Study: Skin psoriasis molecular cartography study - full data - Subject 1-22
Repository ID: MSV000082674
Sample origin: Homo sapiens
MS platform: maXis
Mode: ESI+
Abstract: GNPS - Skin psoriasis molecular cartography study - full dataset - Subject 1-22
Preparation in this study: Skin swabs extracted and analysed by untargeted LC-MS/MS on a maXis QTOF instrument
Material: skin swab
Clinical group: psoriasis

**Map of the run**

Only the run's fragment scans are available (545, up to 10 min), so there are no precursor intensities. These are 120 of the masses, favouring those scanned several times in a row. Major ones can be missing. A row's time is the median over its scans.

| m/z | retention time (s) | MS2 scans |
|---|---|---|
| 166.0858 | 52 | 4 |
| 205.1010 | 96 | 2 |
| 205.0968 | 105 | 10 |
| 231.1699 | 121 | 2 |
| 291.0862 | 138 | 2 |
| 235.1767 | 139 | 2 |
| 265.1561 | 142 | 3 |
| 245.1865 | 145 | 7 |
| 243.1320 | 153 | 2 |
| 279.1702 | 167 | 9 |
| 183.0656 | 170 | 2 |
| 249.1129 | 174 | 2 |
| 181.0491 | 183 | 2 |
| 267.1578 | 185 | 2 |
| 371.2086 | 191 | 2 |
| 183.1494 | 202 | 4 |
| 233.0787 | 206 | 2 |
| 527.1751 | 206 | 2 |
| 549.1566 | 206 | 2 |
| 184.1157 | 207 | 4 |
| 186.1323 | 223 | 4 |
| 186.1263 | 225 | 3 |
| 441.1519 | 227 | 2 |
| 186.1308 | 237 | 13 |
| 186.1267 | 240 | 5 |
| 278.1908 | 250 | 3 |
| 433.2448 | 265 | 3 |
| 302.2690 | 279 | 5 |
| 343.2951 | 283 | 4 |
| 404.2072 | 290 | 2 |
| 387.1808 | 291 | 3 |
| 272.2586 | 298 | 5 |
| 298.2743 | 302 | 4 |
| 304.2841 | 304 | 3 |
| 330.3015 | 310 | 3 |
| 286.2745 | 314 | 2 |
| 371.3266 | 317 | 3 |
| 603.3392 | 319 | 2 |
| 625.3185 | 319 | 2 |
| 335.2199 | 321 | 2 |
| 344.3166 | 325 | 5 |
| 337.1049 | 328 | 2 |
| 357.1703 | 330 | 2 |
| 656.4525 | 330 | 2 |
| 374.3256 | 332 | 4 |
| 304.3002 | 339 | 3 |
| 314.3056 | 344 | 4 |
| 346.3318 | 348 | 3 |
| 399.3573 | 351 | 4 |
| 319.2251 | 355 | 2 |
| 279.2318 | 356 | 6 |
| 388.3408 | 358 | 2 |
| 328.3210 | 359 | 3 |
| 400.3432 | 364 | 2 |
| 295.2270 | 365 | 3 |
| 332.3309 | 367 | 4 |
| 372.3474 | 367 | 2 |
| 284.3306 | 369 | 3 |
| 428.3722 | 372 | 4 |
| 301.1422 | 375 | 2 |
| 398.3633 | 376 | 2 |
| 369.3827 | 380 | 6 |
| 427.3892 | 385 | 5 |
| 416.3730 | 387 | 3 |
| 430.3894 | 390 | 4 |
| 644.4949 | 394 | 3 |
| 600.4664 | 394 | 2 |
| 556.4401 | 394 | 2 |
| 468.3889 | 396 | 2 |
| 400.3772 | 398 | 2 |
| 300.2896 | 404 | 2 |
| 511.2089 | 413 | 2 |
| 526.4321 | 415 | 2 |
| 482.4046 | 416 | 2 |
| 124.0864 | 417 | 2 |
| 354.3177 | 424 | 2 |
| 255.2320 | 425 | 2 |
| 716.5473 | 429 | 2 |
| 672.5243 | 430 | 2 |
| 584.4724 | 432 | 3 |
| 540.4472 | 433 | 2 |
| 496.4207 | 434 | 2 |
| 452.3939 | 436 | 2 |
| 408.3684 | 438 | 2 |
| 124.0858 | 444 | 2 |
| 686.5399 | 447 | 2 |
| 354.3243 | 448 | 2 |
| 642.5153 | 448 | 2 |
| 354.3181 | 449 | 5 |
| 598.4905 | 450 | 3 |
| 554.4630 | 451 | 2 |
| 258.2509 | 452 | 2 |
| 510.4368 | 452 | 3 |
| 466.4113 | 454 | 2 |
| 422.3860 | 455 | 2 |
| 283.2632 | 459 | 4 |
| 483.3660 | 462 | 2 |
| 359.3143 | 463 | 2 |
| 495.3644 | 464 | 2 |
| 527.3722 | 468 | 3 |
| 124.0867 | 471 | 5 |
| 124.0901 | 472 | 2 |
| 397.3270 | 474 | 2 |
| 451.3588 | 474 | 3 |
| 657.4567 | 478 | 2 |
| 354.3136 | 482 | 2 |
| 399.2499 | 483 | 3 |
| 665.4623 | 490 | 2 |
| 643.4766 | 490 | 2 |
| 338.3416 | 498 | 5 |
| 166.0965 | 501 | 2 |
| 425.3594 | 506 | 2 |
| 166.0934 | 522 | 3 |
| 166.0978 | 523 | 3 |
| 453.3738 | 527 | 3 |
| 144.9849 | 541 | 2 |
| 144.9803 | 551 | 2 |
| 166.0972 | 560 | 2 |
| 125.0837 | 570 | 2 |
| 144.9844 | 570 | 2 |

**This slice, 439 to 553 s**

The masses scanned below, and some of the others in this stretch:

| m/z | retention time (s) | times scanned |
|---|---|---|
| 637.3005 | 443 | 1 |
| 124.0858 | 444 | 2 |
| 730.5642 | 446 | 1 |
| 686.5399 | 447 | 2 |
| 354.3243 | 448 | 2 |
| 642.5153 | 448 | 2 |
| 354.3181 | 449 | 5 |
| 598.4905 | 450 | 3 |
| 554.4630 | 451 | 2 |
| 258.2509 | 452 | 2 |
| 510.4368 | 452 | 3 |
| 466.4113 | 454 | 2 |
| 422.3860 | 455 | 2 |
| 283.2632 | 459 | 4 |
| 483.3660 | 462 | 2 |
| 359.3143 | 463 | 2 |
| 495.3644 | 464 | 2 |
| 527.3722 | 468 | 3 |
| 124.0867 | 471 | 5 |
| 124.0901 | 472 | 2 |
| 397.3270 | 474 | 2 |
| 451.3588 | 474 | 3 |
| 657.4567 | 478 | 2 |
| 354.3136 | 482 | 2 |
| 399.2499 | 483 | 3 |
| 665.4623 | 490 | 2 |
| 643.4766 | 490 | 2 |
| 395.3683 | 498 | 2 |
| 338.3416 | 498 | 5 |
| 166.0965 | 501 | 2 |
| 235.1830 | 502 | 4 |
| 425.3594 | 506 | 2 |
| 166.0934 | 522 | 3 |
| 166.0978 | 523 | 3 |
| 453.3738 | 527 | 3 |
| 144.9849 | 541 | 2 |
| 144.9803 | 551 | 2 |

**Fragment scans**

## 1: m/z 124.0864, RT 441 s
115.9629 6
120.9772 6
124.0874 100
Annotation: Best ion formula, uncertain: C6H10N3+. A better scan would help confirm this.

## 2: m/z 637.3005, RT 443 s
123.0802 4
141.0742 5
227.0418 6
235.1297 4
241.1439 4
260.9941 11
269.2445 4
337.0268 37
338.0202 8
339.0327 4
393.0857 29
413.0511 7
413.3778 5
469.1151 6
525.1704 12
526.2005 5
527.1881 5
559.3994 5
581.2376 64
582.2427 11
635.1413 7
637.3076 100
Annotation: Losses from the precursor: C4H8 to 581.2376. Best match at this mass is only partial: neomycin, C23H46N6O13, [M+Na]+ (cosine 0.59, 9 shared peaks).

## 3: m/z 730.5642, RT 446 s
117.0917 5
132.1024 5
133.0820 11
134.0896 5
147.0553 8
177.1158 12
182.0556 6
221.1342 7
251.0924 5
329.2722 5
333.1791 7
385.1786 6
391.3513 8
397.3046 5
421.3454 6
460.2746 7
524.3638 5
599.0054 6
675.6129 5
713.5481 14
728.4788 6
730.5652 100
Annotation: Best ion formula, uncertain: C37H80NO12+.

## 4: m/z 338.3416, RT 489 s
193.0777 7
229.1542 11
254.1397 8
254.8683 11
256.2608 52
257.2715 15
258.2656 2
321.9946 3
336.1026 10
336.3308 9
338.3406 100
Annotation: Best ion formula, uncertain: C22H44NO+.

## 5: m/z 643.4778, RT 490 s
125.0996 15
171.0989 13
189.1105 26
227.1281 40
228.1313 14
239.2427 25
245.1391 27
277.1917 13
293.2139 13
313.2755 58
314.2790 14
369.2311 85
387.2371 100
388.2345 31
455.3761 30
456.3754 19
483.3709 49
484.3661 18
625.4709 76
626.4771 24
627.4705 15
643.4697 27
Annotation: Best ion formula, uncertain: C36H67O9+.
Annotated peaks:
  643.4697: C36H67O9+ (precursor)
  625.4709: C36H65O8+ (loss of H2O)
  483.3709: C28H51O6+ (loss of C8H16O3)
  455.3761: C27H51O5+ (loss of C9H16O4)
  387.2371: C20H35O7+
  313.2755: C19H37O3+
  245.1391: C12H21O5+
  227.1281: C12H19O4+
  189.1105: C9H17O4+

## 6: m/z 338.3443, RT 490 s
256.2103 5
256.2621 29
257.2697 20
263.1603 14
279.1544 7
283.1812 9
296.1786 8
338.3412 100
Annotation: Tentatively N-cyclohexylhexadecanamide, CCCCCCCCCCCCCCCC(=O)NC1CCCCC1 or a related isomer (C22H43NO, [M+H]+). A better scan would help confirm this. (p = 0.63).
Annotated peaks:
  338.3412: C22H44NO+ (precursor)
  256.2621: C16H34NO+ (loss of C6H10)

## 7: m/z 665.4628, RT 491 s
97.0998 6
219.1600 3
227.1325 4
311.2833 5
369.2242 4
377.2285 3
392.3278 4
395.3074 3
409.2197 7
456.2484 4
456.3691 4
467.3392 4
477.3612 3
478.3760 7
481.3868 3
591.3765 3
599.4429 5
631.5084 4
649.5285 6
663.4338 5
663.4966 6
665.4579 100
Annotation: Composition C36H66NaO9+; not identified further. This ion alone may not settle the call.

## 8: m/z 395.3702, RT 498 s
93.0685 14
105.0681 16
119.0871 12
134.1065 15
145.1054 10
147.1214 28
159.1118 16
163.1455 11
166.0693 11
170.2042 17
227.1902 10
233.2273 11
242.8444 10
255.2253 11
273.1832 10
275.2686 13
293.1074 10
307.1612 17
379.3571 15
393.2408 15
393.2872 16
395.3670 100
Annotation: Best ion formula, uncertain: C29H47+. A better scan would help confirm this. Much of the strong signal is not assigned to this ion.

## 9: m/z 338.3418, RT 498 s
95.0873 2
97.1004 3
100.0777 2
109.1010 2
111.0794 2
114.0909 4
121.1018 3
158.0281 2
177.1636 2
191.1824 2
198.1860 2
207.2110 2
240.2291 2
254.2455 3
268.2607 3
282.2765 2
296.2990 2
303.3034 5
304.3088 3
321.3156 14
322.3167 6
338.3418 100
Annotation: A weak lead: FA 22:1 amide, C22H43NO, [M+H]+. (p = 0.58).
Annotated peaks:
  338.3418: C22H44NO+ (precursor)
  321.3156: C22H41O+ (loss of NH3)
  303.3034: C22H39+ (loss of H2O + NH3)
  207.2110: C15H27+ (loss of C7H17NO)
  198.1860: C12H24NO+ (loss of C10H20)
  177.1636: C13H21+
  121.1018: C9H13+
  114.0909: C6H12NO+
  111.0794: C7H11O+
  109.1010: C8H13+
  97.1004: C7H13+

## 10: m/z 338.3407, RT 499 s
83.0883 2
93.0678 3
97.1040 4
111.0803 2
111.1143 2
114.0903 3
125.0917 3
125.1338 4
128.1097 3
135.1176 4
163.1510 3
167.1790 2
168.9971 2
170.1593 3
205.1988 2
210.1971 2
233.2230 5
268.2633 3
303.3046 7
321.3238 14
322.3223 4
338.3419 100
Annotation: Composition C22H44NO+; not identified further.

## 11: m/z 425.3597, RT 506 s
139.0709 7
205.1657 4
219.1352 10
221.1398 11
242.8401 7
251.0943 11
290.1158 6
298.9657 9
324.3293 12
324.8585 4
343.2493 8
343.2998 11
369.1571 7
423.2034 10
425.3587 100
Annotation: Best ion formula, uncertain: C24H50NaO4+. This ion alone may not settle the call.

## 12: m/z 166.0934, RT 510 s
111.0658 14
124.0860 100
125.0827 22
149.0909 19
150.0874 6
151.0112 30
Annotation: By mass alone: 149.0909 C5H13N2O3+.

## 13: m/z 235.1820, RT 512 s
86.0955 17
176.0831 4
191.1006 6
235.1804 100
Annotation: Likely formula C14H22N2O ([M+H]+, ion C14H23N2O+). A better scan would help confirm this. (p = 0.88).
Annotated peaks:
  235.1804: C14H23N2O+ (precursor)
  86.0955: C5H12N+ (loss of C9H11NO)

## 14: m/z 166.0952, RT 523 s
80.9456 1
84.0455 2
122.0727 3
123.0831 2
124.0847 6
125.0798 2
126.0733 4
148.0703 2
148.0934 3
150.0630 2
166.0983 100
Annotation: Losses from the precursor: C2H2O to 124.0847. By mass alone: 84.0455 C4H6NO+. Commonly read as 84.0455 (glutamate or glutamine fragment), though other structures fit.

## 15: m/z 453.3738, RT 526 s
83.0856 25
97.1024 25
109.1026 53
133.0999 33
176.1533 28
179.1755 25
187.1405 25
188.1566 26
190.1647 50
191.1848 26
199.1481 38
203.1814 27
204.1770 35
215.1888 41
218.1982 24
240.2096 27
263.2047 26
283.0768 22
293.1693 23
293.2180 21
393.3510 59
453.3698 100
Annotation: Best ion formula, uncertain: C31H49O2+. Much of the strong signal is not assigned to this ion.

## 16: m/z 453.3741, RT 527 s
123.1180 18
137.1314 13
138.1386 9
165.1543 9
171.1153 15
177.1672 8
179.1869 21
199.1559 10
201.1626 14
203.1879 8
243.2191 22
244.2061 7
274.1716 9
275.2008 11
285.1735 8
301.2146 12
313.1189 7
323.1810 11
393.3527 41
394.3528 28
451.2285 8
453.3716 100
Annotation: Best ion formula, uncertain: C31H49O2+.

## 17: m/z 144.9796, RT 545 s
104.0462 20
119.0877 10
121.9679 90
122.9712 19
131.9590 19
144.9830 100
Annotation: Likely inorganic or metal-containing ion. (p = 0.80)

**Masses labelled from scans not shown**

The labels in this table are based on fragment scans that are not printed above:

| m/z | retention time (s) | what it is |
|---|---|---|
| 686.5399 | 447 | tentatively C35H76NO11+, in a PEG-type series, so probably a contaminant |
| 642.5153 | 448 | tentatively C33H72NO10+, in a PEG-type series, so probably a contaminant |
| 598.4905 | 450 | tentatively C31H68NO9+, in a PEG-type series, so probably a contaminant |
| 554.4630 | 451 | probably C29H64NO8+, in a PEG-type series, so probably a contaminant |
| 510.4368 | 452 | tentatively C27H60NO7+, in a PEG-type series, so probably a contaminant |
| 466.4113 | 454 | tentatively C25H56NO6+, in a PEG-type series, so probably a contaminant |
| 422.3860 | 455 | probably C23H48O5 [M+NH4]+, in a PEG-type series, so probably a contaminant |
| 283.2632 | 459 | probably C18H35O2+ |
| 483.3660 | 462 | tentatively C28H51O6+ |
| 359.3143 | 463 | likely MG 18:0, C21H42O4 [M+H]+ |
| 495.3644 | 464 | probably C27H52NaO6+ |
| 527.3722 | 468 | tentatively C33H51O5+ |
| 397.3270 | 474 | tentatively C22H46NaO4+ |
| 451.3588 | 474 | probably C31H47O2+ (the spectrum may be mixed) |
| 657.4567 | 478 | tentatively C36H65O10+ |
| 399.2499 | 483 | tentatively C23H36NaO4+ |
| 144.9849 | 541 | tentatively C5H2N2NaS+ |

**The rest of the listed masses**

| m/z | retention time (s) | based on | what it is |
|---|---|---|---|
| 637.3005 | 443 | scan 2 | unknown |
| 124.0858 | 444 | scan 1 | tentatively C6H10N3+ |
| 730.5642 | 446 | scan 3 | tentatively C37H80NO12+, in a PEG-type series, so probably a contaminant |
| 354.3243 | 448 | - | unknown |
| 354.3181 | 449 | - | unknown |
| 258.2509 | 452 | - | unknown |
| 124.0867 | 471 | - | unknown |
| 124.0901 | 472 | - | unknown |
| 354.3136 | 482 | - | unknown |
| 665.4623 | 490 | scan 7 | probably C36H66NaO9+ |
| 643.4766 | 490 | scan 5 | tentatively C36H67O9+ |
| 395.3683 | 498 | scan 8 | tentatively C29H47+ (the spectrum may be mixed) |
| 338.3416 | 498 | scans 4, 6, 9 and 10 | tentatively N-cyclohexylhexadecanamide or an isomer, C22H43NO [M+H]+, usually a lab contaminant |
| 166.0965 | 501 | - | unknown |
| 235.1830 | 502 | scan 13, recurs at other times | probably C14H22N2O [M+H]+ (perhaps background, or a peak's tail) |
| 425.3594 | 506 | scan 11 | tentatively C24H50NaO4+ |
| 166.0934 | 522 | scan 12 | unknown |
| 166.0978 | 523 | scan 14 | unknown |
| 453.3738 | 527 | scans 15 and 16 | tentatively C31H49O2+ (the spectrum may be mixed) |
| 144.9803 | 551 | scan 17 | probably an inorganic or metal-containing ion |